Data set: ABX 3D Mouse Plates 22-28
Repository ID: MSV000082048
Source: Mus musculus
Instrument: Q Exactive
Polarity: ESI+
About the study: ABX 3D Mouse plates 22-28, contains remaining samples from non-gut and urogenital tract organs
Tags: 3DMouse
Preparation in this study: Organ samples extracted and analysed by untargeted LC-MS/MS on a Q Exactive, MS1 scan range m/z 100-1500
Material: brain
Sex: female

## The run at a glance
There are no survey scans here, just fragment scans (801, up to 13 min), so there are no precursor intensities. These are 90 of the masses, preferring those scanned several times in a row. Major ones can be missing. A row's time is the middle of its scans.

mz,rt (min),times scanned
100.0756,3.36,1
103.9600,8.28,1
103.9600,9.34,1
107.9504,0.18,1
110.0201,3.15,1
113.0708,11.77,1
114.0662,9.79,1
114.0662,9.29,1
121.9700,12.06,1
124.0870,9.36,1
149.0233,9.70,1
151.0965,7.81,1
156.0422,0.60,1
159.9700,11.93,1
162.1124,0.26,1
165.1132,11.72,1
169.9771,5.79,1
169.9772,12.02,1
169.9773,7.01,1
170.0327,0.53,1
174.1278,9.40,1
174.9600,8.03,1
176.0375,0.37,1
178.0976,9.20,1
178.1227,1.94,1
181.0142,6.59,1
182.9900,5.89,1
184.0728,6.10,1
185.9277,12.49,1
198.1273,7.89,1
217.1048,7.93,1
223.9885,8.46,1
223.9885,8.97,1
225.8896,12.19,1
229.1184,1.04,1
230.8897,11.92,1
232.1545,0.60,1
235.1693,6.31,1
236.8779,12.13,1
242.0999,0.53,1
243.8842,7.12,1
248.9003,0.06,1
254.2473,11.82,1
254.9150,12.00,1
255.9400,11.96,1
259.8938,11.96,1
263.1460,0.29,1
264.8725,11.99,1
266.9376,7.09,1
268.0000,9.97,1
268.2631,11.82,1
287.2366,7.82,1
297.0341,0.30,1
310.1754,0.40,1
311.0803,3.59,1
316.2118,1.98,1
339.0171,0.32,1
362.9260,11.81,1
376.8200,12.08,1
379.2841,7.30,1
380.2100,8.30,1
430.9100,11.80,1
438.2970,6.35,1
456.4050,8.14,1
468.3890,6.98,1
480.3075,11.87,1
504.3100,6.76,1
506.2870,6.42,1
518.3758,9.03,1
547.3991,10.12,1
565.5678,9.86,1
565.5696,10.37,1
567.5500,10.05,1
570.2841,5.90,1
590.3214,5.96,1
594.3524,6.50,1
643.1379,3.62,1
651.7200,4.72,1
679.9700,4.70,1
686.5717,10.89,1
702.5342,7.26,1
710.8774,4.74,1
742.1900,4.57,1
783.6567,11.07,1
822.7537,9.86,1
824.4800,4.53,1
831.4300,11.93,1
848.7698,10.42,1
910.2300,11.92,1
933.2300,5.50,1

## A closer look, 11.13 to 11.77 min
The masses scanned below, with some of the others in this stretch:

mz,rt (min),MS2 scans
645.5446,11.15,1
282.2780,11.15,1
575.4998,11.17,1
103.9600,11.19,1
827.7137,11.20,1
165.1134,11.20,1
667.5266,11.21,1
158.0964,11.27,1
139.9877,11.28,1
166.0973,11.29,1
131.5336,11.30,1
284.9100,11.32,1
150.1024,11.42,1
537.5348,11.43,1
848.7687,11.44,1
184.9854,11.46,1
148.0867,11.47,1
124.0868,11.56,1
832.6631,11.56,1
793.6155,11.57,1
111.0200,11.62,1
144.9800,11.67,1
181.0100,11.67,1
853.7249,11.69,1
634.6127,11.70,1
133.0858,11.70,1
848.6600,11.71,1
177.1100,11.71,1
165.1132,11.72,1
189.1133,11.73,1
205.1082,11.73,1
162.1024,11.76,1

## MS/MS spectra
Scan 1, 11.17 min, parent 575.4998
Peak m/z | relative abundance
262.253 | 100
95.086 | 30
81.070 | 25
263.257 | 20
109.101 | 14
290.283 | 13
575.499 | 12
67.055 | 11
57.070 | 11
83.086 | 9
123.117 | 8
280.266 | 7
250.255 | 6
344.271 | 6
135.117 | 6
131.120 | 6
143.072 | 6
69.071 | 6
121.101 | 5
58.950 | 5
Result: By mass alone: 109.101 C8H13+, 95.086 C7H11+, 81.070 C6H9+, 67.055 C5H7+, 57.070 C4H9+. Candidate ion formulas, none certain: C32H67N2O6+, score 0.14.

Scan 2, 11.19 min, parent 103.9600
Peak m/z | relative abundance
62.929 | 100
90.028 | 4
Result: Likely inorganic or metal-containing ion. A better scan would help confirm this.

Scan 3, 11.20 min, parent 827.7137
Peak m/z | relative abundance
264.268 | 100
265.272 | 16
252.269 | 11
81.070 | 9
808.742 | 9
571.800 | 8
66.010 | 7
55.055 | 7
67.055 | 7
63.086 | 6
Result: By mass alone: 81.070 C6H9+, 55.055 C4H7+.

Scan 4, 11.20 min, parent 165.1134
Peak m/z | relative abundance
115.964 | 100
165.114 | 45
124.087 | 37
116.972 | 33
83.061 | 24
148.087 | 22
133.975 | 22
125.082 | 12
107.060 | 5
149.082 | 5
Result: Precursor loses NH3 to 148.087. Peaks explained: 148.087 C8H10N3+, 124.087 C6H10N3+, 83.061 C4H7N2+. Best ion formula, uncertain: C8H13N4+. Much of the strong signal is not assigned to this ion.

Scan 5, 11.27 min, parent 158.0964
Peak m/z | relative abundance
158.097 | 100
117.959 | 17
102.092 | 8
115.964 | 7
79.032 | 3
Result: Likely inorganic or metal-containing ion. A better scan would help confirm this.

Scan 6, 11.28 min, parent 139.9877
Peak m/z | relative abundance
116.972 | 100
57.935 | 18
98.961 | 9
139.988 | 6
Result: Likely inorganic or metal-containing ion. A better scan would help confirm this.

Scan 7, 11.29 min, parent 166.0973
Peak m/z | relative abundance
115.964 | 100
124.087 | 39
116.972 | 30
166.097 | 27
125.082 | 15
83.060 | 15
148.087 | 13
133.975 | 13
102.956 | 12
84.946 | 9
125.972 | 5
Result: Precursor loses H2O to 148.087, C2H2O to 124.087. Ion formula C8H12N3O+; adduct and structure open. A better scan would help confirm this. Much of the strong signal is not assigned to this ion.

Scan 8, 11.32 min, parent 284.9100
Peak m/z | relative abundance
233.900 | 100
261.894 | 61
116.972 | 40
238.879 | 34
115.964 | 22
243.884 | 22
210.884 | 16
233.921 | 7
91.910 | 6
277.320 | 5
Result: Likely inorganic or metal-containing ion.

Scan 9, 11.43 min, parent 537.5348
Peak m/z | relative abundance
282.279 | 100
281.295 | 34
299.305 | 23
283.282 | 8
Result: Fragments: 299.305 C18H39N2O+, 282.279 C18H36NO+, 281.295 C18H37N2+. [M+H]+ of C34H68N2O2; a weak lead is N-[2-(hexadecanoylamino)ethyl]hexadecanamide, CCCCCCCCCCCCCCCC(=O)NCCNC(=O)CCCCCCCCCCCCCCC or something close to it. Class: Fatty Acyls.

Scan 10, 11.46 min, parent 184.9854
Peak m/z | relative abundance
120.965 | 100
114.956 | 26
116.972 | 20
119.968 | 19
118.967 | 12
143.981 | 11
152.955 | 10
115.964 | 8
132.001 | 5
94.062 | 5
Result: Likely inorganic or metal-containing ion.

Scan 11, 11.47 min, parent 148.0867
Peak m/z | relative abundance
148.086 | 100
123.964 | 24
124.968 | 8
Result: Ion formula C8H10N3+; adduct and structure open. A better scan would help confirm this.

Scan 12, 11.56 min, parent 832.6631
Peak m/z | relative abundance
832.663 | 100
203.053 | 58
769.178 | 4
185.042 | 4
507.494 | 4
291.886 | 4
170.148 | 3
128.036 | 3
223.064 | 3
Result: Likely the lipid HexCer 42:2;O2 (C48H91NO8, [M+Na]+).

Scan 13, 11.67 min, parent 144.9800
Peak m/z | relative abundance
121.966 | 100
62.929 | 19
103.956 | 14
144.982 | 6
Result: Likely inorganic or metal-containing ion. A better scan would help confirm this.

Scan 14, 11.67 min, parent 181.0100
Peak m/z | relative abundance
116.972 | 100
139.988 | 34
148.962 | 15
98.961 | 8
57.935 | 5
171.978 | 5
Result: Likely inorganic or metal-containing ion.

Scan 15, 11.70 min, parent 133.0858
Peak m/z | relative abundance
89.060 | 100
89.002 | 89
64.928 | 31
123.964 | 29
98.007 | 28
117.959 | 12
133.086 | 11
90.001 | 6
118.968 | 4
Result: [M+H]+ of C6H12O3; a weak lead is Paraldehyde, CC1OC(C)OC(C)O1 or something close to it. Much of the strong signal is not assigned to this ion.

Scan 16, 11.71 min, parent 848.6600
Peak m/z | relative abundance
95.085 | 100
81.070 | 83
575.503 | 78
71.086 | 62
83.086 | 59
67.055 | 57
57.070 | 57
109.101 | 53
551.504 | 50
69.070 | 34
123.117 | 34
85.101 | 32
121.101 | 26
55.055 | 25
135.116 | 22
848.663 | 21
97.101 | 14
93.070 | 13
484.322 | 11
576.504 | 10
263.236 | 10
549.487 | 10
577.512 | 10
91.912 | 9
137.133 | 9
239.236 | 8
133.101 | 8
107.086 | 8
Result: By mass alone: 95.085 C7H11+, 83.086 C6H11+, 81.070 C6H9+, 71.086 C5H11+, 67.055 C5H7+.

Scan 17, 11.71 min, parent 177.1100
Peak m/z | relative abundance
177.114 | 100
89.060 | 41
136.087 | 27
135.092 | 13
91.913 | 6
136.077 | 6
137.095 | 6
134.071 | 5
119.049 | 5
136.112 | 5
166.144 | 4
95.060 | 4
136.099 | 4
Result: Possibly a dimer of the ion at 89.060. By mass alone: 95.060 C5H7N2+.

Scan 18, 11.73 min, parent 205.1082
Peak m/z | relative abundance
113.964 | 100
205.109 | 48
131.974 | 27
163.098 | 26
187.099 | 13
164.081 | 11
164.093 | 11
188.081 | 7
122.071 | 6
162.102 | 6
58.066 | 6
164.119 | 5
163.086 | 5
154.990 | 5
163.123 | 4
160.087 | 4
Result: Precursor loses H2O to 187.099, C2H2O to 163.098. By mass alone: 164.093 C7H10N5+, 164.081 C8H10N3O+, 163.098 C8H11N4+, 122.071 C6H8N3+, 58.066 C3H8N+.

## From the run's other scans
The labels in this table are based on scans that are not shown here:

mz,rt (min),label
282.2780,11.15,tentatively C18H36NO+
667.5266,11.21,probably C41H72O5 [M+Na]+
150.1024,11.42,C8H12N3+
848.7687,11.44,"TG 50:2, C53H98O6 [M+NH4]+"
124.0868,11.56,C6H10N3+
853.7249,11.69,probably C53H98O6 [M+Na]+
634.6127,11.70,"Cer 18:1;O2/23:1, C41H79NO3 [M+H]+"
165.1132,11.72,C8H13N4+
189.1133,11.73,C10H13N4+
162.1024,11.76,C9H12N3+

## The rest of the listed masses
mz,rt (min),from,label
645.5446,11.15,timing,probably [M+H]+ of the molecule that gives 667.5266 (C41H72O5)
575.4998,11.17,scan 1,unlabelled
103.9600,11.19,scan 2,probably an inorganic or metal-containing ion
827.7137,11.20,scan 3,unlabelled
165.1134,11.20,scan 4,tentatively C8H13N4+ (the spectrum may be mixed)
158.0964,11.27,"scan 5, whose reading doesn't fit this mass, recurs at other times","unlabelled (perhaps background, or a peak's tail)"
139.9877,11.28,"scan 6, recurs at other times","probably an inorganic or metal-containing ion (perhaps background, or a peak's tail)"
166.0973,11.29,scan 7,probably C8H12N3O+ (the spectrum may be mixed)
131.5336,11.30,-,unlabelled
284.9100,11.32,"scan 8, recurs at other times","probably an inorganic or metal-containing ion (perhaps background, or a peak's tail)"
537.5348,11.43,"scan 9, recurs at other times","tentatively N-[2-(hexadecanoylamino)ethyl]hexadecanamide or an isomer, C34H68N2O2 [M+H]+, usually a lab contaminant (perhaps background, or a peak's tail)"
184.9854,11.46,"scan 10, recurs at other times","probably an inorganic or metal-containing ion (perhaps background, or a peak's tail)"
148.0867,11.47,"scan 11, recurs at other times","probably C8H10N3+ (perhaps background, or a peak's tail)"
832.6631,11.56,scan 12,"likely HexCer 42:2;O2, C48H91NO8 [M+Na]+"
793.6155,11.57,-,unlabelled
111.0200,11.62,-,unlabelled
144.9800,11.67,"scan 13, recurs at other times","probably an inorganic or metal-containing ion (perhaps background, or a peak's tail)"
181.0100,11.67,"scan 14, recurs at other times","probably an inorganic or metal-containing ion (perhaps background, or a peak's tail)"
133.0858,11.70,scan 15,"tentatively Paraldehyde or an isomer, C6H12O3 [M+H]+ (the spectrum may be mixed)"
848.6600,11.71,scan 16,unlabelled
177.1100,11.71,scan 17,unlabelled
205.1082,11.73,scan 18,unlabelled

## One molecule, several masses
- At 11.21 min, 2 masses probably come from one molecule, C41H72O5: 667.5266 [M+Na]+ and 645.5446 [M+H]+.